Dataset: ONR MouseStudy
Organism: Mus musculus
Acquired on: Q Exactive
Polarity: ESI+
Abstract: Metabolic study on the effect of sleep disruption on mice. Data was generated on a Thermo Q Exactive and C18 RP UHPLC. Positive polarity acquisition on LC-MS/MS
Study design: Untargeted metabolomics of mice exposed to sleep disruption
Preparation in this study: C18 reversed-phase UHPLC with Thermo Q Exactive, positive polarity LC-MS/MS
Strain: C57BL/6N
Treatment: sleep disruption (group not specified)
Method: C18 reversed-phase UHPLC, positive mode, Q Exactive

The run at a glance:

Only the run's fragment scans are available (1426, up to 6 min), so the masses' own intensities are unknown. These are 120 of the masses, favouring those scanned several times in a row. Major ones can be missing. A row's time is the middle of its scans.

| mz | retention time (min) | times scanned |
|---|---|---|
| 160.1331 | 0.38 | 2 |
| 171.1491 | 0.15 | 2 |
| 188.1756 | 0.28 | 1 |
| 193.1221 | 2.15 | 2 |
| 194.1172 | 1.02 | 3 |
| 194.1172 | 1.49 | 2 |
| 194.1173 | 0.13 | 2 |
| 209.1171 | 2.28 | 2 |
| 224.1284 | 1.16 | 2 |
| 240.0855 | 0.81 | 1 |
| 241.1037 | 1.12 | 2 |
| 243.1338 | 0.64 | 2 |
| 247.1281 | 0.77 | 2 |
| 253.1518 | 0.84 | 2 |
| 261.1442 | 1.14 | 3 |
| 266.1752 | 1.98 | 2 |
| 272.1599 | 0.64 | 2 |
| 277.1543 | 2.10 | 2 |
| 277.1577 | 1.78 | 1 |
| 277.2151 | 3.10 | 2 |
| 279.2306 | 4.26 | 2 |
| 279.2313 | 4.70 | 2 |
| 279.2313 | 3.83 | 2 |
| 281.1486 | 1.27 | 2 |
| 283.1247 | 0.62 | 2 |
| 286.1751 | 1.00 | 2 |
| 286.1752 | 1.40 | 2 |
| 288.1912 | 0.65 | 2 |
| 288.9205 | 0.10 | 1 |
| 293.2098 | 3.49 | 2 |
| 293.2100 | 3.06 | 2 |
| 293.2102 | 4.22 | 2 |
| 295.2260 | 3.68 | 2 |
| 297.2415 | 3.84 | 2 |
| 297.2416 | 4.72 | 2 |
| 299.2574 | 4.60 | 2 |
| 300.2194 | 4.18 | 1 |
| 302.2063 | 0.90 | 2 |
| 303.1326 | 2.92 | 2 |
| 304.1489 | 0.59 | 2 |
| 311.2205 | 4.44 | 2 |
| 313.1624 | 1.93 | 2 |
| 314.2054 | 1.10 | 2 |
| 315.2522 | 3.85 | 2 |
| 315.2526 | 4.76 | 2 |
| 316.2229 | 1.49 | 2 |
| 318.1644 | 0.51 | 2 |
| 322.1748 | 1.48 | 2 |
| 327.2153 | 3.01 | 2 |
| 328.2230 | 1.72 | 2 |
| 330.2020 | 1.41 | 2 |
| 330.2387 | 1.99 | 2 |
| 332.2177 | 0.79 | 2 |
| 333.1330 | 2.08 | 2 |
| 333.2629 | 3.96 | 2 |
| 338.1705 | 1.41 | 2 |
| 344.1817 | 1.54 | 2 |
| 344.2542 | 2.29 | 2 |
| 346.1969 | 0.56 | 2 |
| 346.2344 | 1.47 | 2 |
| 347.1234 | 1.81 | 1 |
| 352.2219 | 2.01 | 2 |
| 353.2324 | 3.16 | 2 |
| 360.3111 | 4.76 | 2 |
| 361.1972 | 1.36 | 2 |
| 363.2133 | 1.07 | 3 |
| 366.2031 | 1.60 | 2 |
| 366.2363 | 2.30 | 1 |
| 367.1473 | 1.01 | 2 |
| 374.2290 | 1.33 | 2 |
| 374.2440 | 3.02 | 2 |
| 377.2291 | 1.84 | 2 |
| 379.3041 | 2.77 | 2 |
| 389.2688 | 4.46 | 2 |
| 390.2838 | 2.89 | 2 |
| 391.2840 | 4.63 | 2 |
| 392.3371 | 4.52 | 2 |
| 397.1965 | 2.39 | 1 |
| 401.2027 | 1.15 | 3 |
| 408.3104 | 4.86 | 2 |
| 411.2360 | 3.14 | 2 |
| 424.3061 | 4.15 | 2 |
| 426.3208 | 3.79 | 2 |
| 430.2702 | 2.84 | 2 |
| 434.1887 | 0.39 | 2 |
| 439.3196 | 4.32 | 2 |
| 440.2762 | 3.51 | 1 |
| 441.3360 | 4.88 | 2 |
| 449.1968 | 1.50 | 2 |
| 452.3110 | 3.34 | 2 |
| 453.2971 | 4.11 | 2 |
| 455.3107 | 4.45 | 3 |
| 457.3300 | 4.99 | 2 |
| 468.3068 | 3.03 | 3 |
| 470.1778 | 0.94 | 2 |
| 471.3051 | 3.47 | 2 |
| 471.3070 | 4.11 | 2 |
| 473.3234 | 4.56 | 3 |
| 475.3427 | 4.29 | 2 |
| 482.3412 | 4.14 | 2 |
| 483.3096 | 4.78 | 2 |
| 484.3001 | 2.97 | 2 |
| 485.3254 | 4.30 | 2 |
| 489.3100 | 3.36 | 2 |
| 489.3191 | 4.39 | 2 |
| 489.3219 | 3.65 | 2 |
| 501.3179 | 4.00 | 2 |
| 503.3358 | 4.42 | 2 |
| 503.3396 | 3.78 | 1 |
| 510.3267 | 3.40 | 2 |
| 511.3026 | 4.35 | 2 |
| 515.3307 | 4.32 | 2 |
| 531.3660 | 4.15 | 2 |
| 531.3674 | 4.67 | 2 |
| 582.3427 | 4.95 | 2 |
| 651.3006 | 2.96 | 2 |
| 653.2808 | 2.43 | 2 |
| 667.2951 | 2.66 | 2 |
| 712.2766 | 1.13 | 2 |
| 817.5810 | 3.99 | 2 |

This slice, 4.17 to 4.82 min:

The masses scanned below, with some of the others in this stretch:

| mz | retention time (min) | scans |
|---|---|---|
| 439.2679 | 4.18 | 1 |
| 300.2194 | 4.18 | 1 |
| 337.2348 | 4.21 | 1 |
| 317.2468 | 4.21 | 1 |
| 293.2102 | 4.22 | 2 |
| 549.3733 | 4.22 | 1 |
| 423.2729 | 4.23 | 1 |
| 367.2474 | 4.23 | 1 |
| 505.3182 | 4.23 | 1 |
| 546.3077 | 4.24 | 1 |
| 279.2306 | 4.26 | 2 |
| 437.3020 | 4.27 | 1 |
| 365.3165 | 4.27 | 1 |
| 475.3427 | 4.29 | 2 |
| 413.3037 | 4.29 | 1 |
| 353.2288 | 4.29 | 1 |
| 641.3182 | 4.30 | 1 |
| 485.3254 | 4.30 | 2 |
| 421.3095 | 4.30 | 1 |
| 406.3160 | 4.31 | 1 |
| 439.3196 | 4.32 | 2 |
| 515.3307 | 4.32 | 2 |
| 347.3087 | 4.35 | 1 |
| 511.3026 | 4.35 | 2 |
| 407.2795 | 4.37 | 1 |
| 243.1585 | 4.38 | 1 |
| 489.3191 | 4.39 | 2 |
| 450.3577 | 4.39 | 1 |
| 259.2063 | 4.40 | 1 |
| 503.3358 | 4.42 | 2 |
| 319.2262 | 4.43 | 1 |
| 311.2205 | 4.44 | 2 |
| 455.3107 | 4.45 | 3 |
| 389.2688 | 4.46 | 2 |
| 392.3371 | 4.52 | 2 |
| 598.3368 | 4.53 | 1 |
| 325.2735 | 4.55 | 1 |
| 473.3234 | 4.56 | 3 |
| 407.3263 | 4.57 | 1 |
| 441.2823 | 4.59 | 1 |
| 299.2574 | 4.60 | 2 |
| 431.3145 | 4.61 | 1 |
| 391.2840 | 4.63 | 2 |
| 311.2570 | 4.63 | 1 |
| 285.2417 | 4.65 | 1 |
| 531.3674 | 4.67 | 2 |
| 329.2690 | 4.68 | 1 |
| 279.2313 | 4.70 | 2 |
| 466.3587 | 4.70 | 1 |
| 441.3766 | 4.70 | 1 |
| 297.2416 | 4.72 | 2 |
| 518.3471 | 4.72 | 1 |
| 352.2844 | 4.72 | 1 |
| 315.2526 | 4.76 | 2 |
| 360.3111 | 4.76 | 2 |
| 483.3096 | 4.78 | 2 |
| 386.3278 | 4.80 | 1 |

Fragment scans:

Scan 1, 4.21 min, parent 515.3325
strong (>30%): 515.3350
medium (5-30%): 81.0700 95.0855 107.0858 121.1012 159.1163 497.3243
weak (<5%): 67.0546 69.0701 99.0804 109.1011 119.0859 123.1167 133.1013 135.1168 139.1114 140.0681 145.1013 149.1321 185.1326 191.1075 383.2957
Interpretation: Candidate ion formulas, none certain: C26H47N2O8+ 0.45. Losses from the precursor: H2O to 497.3243. Small ions: 159.1163 C12H15+, 149.1321 C11H17+, 145.1013 C11H13+, 135.1168 C10H15+, 123.1167 C9H15+, 119.0859 C9H11+, 109.1011 C8H13+, 107.0858 C8H11+, 95.0855 C7H11+, 81.0700 C6H9+, 69.0701 C5H9+, 67.0546 C5H7+.

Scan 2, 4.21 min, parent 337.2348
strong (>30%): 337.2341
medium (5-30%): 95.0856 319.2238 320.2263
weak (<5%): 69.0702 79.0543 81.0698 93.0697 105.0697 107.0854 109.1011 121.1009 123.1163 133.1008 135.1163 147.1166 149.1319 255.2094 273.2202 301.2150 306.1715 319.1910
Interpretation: Best ion formula, uncertain: C18H34NaO4+. Confidence 0.72.
Peak assignments:
- 69.0702 = C5H9+
- 79.0543 = C6H7+
- 81.0698 = C6H9+
- 93.0697 = C7H9+
- 95.0856 = C7H11+
- 105.0697 = C8H9+
- 107.0854 = C8H11+
- 109.1011 = C8H13+
- 147.1166 = C11H15+
- 149.1319 = C11H17+
- 319.2238 = C18H32NaO3+ (H2O lost)
- 337.2341 = precursor

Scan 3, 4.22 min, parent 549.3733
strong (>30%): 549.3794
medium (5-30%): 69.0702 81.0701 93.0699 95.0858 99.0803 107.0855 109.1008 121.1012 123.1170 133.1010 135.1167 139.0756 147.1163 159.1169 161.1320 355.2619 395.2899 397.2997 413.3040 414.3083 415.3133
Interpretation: Small ions: 161.1320 C12H17+, 159.1169 C12H15+, 147.1163 C11H15+, 135.1167 C10H15+, 123.1170 C9H15+, 109.1008 C8H13+, 107.0855 C8H11+, 95.0858 C7H11+, 93.0699 C7H9+, 81.0701 C6H9+, 69.0702 C5H9+.

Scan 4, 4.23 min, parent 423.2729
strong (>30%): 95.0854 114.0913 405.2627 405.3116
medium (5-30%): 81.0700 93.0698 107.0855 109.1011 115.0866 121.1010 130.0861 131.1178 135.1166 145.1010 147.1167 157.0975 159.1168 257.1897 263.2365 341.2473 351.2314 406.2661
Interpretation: Candidate ion formulas, none certain: C25H35N4O2+ 0.09. Losses from the precursor: H2O to 405.2627. Small ions: 159.1168 C12H15+, 147.1167 C11H15+, 145.1010 C11H13+, 135.1166 C10H15+, 115.0866 C5H11N2O+, 109.1011 C8H13+, 107.0855 C8H11+, 95.0854 C7H11+, 93.0698 C7H9+, 81.0700 C6H9+.

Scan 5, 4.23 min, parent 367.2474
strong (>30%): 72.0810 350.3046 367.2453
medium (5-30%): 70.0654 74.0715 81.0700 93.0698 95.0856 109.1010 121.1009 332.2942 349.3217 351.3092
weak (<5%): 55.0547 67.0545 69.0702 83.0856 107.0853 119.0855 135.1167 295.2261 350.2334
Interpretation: Small ions: 135.1167 C10H15+, 119.0855 C9H11+, 109.1010 C8H13+, 107.0853 C8H11+, 95.0856 C7H11+, 93.0698 C7H9+, 83.0856 C6H11+, 81.0700 C6H9+, 74.0715 C2H8N3+, 72.0810 C4H10N+, 70.0654 C4H8N+, 69.0702 C5H9+, 67.0545 C5H7+, 55.0547 C4H7+.

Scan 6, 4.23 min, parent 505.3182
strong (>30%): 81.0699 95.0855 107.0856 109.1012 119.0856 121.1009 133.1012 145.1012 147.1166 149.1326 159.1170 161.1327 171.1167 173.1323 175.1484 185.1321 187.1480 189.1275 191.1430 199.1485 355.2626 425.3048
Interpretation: Small ions: 173.1323 C13H17+, 171.1167 C13H15+, 161.1327 C12H17+, 159.1170 C12H15+, 149.1326 C11H17+, 147.1166 C11H15+, 145.1012 C11H13+, 119.0856 C9H11+, 109.1012 C8H13+, 107.0856 C8H11+, 95.0855 C7H11+, 81.0699 C6H9+.

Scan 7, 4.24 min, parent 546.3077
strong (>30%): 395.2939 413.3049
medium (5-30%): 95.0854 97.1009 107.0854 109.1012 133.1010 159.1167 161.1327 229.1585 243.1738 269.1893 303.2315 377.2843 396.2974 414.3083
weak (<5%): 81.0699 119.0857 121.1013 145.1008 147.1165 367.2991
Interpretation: Best ion formula, uncertain: C27H48NO8S+.

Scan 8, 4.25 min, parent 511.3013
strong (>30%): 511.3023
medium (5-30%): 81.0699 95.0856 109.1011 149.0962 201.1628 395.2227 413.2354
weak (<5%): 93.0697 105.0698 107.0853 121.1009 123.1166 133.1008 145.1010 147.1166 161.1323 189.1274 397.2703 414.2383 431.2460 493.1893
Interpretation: Ion C29H44NaO6+, likely [M+Na]+ of C29H44O6; structure open. Confidence 0.86.
Peak assignments:
- 81.0699 = C6H9+
- 93.0697 = C7H9+
- 95.0856 = C7H11+
- 105.0698 = C8H9+
- 107.0853 = C8H11+
- 109.1011 = C8H13+
- 123.1166 = C9H15+
- 145.1010 = C11H13+
- 147.1166 = C11H15+
- 149.0962 = C10H13O+
- 161.1323 = C12H17+
- 189.1274 = C13H17O+
- 201.1628 = C15H21+
- 397.2703 = C24H38NaO3+
- 511.3023 = precursor

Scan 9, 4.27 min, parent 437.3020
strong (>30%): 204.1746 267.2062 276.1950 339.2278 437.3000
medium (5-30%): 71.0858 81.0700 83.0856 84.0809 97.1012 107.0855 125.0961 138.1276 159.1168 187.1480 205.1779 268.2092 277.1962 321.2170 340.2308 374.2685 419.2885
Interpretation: Best ion formula, uncertain: C24H41N2O5+. Confidence 0.64.
Peak assignments:
- 71.0858 = C5H11+
- 81.0700 = C6H9+
- 83.0856 = C6H11+
- 84.0809 = C5H10N+
- 97.1012 = C7H13+
- 107.0855 = C8H11+
- 125.0961 = C8H13O+
- 138.1276 = C9H16N+
- 159.1168 = C12H15+
- 187.1480 = C14H19+
- 204.1746 = C14H22N+
- 267.2062 = C15H27N2O2+
- 276.1950 = C17H26NO2+
- 321.2170 = C18H29N2O3+
- 339.2278 = C18H31N2O4+ (C6H10O lost)
- 374.2685 = C23H36NO3+ (CH5NO2 lost)
- 419.2885 = C24H39N2O4+ (H2O lost)
- 437.3000 = precursor

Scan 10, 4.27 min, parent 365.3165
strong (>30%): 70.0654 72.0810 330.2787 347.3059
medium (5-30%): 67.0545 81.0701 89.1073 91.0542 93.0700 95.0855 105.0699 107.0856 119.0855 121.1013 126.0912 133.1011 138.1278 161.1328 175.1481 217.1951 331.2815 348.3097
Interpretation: Tentatively the lipid FA 18:3;O amide of putrescine (C22H40N2O2, [M+H]+). Confidence 0.81.
Peak assignments:
- 67.0545 = C5H7+
- 70.0654 = C4H8N+
- 72.0810 = C4H10N+
- 81.0701 = C6H9+
- 89.1073 = C4H13N2+
- 91.0542 = C7H7+
- 93.0700 = C7H9+
- 95.0855 = C7H11+
- 105.0699 = C8H9+
- 107.0856 = C8H11+
- 119.0855 = C9H11+
- 126.0912 = C7H12NO+
- 138.1278 = C9H16N+
- 161.1328 = C12H17+
- 175.1481 = C13H19+
- 217.1951 = C16H25+
- 330.2787 = C22H36NO+ (H2O + NH3 lost)
- 347.3059 = C22H39N2O+ (H2O lost)

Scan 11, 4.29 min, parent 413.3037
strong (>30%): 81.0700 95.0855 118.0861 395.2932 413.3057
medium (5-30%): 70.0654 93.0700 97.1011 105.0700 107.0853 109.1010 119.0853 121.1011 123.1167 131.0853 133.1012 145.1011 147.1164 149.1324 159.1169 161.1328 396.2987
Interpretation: Candidate ion formulas, none certain: C21H42N4O2P+ 0.09. Losses from the precursor: H2O to 395.2932. Small ions: 161.1328 C12H17+, 159.1169 C12H15+, 149.1324 C11H17+, 147.1164 C11H15+, 145.1011 C11H13+, 131.0853 C10H11+, 123.1167 C9H15+, 119.0853 C9H11+, 118.0861 C5H12NO2+, 109.1010 C8H13+, 107.0853 C8H11+, 105.0700 C8H9+, 97.1011 C7H13+, 95.0855 C7H11+, 93.0700 C7H9+, 81.0700 C6H9+, 70.0654 C4H8N+.

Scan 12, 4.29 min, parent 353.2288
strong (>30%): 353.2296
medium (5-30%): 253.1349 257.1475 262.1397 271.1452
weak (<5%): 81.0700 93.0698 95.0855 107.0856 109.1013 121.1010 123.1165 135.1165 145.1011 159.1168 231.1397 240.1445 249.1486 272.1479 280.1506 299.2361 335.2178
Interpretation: Ion C18H34NaO5+, likely [M+Na]+ of C18H34O5; structure open.

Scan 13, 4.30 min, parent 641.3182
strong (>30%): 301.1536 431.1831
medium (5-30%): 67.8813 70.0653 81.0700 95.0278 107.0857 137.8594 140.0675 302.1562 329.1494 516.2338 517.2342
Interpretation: Small ions: 107.0857 C8H11+, 81.0700 C6H9+, 70.0653 C4H8N+.

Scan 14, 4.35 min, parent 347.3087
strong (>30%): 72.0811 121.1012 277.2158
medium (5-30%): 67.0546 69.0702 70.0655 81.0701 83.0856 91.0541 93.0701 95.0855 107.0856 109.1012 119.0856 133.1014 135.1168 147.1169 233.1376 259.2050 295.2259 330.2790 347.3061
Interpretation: Comes out with scan 10, and the two masses fit one molecule, C22H40N2O2, as [M+H]+ there and [M+H-H2O]+ here. Going by this scan only: Small ions: 147.1169 C11H15+, 135.1168 C10H15+, 119.0856 C9H11+, 109.1012 C8H13+, 107.0856 C8H11+, 95.0855 C7H11+, 93.0701 C7H9+, 91.0541 C7H7+, 83.0856 C6H11+, 81.0701 C6H9+, 72.0811 C4H10N+, 70.0655 C4H8N+, 69.0702 C5H9+, 67.0546 C5H7+.

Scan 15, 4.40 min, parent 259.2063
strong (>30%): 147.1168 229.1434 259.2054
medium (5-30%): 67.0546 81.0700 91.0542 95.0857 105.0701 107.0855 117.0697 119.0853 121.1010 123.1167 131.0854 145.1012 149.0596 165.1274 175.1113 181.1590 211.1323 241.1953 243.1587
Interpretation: Best ion formula, uncertain: C18H27O+. Confidence 0.79.
Peak assignments:
- 67.0546 = C5H7+
- 81.0700 = C6H9+
- 91.0542 = C7H7+
- 95.0857 = C7H11+
- 105.0701 = C8H9+
- 107.0855 = C8H11+
- 117.0697 = C9H9+
- 119.0853 = C9H11+
- 123.1167 = C9H15+
- 131.0854 = C10H11+
- 145.1012 = C11H13+
- 147.1168 = C11H15+
- 165.1274 = C11H17O+ (C7H10 lost)
- 175.1113 = C12H15O+ (C6H12 lost)
- 181.1590 = C12H21O+ (C6H6 lost)
- 241.1953 = C18H25+ (H2O lost)
- 259.2054 = precursor

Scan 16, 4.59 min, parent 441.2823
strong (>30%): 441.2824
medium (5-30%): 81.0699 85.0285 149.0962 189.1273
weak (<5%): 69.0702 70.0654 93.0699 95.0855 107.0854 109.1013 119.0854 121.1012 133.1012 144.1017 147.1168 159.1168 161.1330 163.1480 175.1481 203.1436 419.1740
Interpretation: Small ions: 163.1480 C12H19+, 161.1330 C12H17+, 159.1168 C12H15+, 147.1168 C11H15+, 119.0854 C9H11+, 109.1013 C8H13+, 107.0854 C8H11+, 95.0855 C7H11+, 93.0699 C7H9+, 85.0285 C4H5O2+, 81.0699 C6H9+, 70.0654 C4H8N+, 69.0702 C5H9+.

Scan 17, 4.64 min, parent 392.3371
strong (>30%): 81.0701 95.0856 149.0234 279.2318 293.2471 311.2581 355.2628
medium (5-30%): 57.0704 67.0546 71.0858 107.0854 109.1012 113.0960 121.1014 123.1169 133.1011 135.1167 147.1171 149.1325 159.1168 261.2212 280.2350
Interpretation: Ion C21H46NO5+, likely [M+NH4]+ of C21H42O5; structure open. Confidence 0.95.
Peak assignments:
- 57.0704 = C4H9+
- 67.0546 = C5H7+
- 71.0858 = C5H11+
- 81.0701 = C6H9+
- 95.0856 = C7H11+
- 107.0854 = C8H11+
- 109.1012 = C8H13+
- 113.0960 = C7H13O+
- 123.1169 = C9H15+
- 135.1167 = C10H15+
- 147.1171 = C11H15+
- 149.1325 = C11H17+
- 159.1168 = C12H15+
- 261.2212 = C18H29O+
- 279.2318 = C18H31O2+
- 293.2471 = C19H33O2+
- 311.2581 = C19H35O3+
Ranked candidates for C21H42O5 [M+NH4]+:
- 10,13,15-trimethoxyoctadecanoic acid, CCCC(CC(CCC(CCCCCCCCC(=O)O)OC)OC)OC, p=0.05
- 9,12,15-trimethoxyoctadecanoic acid, CCCC(CCC(CCC(CCCCCCCC(=O)O)OC)OC)OC, p=0.04
- 6,9,12-trimethoxyoctadecanoic acid, CCCCCCC(CCC(CCC(CCCCC(=O)O)OC)OC)OC, p=0.04
- 9,13,15-trimethoxyoctadecanoic acid, CCCC(CC(CCCC(CCCCCCCC(=O)O)OC)OC)OC, p=0.04
- COC(=O)CCCCCCCC(OC)C(CCCCCCCCO)OC (in silico), p=0.03
- not listed, p=0.80

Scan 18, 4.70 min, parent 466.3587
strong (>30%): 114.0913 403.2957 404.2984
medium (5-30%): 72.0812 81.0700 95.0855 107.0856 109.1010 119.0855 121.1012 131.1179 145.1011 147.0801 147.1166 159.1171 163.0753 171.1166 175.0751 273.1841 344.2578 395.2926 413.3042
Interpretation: Small ions: 171.1166 C13H15+, 159.1171 C12H15+, 147.1166 C11H15+, 145.1011 C11H13+, 119.0855 C9H11+, 109.1010 C8H13+, 107.0856 C8H11+, 95.0855 C7H11+, 81.0700 C6H9+, 72.0812 C4H10N+.

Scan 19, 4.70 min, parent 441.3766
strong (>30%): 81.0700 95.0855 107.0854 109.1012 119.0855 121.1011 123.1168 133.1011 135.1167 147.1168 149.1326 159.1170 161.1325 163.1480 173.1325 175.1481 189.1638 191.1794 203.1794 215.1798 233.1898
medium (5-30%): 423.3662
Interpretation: Candidate ion formulas, none certain: C24H49N4O3+ 0.53. Top candidate: [M+H]+ of C24H48N4O3. Under C24H49N4O3+: assigned ions: 423.3662 C24H47N4O2+, 233.1898 C16H25O+, 215.1798 C16H23+, 203.1794 C15H23+, 191.1794 C14H23+, 189.1638 C14H21+, 175.1481 C13H19+, 173.1325 C13H17+, 163.1480 C12H19+, 161.1325 C12H17+, 159.1170 C12H15+, 149.1326 C11H17+, 147.1168 C11H15+, 135.1167 C10H15+, 123.1168 C9H15+, 119.0855 C9H11+, 109.1012 C8H13+, 107.0854 C8H11+, 95.0855 C7H11+, 81.0700 C6H9+. Losses from the precursor: H2O to 423.3662.

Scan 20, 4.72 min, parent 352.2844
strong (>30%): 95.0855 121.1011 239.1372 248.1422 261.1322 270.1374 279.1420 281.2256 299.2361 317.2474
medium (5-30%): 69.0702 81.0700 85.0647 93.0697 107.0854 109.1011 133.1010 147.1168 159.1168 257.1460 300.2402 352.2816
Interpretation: Ion C21H38NO3+, likely [M+NH4]+ of C21H34O3; structure open. Confidence 0.86.
Peak assignments:
- 69.0702 = C5H9+
- 81.0700 = C6H9+
- 85.0647 = C5H9O+
- 93.0697 = C7H9+
- 95.0855 = C7H11+
- 107.0854 = C8H11+
- 109.1011 = C8H13+
- 147.1168 = C11H15+
- 159.1168 = C12H15+
- 281.2256 = C21H29+
- 299.2361 = C21H31O+ (2 H2O + NH3 lost)
- 317.2474 = C21H33O2+ (H2O + NH3 lost)
- 352.2816 = precursor
Ranked candidates for C21H34O3 [M+NH4]+:
- CC(=O)C1CCC2C3CC(O)C4CC(O)CCC4(C)C3CCC12C, p=0.27
- 5alpha-pregnan-3alpha,11beta-diol-20-one, CC(=O)C1CCC2C3CCC4CC(O)CCC4(C)C3C(O)CC12C, p=0.20
- 3alpha,12alpha-Dihydroxy-5beta-pregnan-20-one, CC(=O)C1CCC2C3CCC4CC(O)CCC4(C)C3CC(O)C12C, p=0.10
- CC(=O)C1CCC2C3CCC4CC(O)(O)CCC4(C)C3CCC12C, p=0.06
- 3beta,14beta-dihydroxy-5beta-pregnane-20-one, CC(=O)C1CCC2(O)C3CCC4CC(O)CCC4(C)C3CCC12C, p=0.05
- not listed, p=0.32

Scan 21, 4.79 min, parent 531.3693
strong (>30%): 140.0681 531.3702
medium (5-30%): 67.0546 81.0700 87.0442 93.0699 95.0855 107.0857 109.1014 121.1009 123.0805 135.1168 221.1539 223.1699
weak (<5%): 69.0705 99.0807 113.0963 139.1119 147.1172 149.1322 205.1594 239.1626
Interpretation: Small ions: 149.1322 C11H17+, 147.1172 C11H15+, 135.1168 C10H15+, 109.1014 C8H13+, 107.0857 C8H11+, 99.0807 C6H11O+, 95.0855 C7H11+, 93.0699 C7H9+, 87.0442 C4H7O2+, 81.0700 C6H9+, 69.0705 C5H9+, 67.0546 C5H7+.

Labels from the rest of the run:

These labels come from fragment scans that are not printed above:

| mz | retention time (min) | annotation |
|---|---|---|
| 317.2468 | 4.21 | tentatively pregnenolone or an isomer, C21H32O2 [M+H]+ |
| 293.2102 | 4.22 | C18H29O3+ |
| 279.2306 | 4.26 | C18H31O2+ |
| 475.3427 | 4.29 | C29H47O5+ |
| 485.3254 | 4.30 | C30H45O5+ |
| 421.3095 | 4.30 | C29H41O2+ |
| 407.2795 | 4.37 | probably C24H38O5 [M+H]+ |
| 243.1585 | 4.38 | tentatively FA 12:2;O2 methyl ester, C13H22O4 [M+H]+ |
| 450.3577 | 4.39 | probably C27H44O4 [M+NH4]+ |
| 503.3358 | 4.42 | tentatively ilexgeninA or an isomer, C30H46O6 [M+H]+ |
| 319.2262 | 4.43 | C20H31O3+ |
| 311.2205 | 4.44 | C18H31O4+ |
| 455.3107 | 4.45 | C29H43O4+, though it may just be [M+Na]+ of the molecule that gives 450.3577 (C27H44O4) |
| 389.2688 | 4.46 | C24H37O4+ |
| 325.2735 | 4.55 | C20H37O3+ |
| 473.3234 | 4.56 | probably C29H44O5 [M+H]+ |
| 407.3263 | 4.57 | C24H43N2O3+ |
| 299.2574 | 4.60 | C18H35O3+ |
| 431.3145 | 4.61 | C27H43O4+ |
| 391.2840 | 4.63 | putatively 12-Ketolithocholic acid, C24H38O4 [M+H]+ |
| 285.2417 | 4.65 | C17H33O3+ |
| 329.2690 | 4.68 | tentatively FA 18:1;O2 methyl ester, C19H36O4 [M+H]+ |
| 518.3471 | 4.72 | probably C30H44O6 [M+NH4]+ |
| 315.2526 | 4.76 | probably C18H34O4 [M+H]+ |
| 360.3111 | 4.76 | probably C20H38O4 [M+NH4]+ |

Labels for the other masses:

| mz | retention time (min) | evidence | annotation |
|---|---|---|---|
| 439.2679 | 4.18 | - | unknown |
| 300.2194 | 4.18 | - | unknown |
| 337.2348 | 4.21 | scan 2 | tentatively C18H34NaO4+ |
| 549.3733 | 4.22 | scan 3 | unknown |
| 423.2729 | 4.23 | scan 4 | unknown |
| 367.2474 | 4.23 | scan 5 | unknown |
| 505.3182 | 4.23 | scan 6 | unknown |
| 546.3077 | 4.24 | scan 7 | tentatively C27H48NO8S+ |
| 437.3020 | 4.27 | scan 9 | tentatively C24H41N2O5+ |
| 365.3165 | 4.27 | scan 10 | tentatively FA 18:3;O amide of putrescine, C22H40N2O2 [M+H]+ |
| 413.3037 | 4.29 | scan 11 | unknown |
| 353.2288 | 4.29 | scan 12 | probably C18H34O5 [M+Na]+ |
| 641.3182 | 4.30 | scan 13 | unknown |
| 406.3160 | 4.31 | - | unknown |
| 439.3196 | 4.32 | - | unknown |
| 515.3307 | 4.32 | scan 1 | unknown |
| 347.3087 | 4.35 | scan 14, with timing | probably [M+H-H2O]+ of the molecule that gives 365.3165 (tentatively FA 18:3;O amide of putrescine) |
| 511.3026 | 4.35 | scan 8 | probably C29H44O6 [M+Na]+ |
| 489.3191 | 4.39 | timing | probably [M+H]+ of the molecule that gives 511.3026 (C29H44O6) |
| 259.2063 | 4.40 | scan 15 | tentatively C18H27O+ |
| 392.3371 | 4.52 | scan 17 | probably C21H42O5 [M+NH4]+ |
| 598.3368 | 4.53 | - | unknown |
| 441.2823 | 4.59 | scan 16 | unknown |
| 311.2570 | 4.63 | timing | probably [M+H-H2O]+ of the molecule that gives 329.2690 (tentatively FA 18:1;O2 methyl ester) |
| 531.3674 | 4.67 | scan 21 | unknown |
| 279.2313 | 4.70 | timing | probably [M+H-2H2O]+ of the molecule that gives 315.2526 (C18H34O4) |
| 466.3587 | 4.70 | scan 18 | unknown |
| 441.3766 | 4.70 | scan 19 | unknown |
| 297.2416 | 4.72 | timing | probably [M+H-H2O]+ of the molecule that gives 315.2526 (C18H34O4) |
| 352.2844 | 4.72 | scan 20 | probably C21H34O3 [M+NH4]+ |
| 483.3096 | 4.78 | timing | probably [M+H-H2O]+ of the molecule that gives 518.3471 (C30H44O6) |
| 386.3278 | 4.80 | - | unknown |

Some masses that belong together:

- At 4.27 min, 2 masses probably come from one molecule, tentatively FA 18:3;O amide of putrescine (C22H40N2O2): 365.3165 [M+H]+ and 347.3087 [M+H-H2O]+.
- At 4.35 min, 2 masses probably come from one molecule, C29H44O6: 511.3026 [M+Na]+ and 489.3191 [M+H]+.
- At 4.68 min, 2 masses probably come from one molecule, tentatively FA 18:1;O2 methyl ester (C19H36O4): 329.2690 [M+H]+ and 311.2570 [M+H-H2O]+.
- At 4.72 min, 2 masses probably come from one molecule, C30H44O6: 518.3471 [M+NH4]+ and 483.3096 [M+H-H2O]+.
- At 4.76 min, 3 masses probably come from one molecule, C18H34O4: 315.2526 [M+H]+, 297.2416 [M+H-H2O]+ and 279.2313 [M+H-2H2O]+.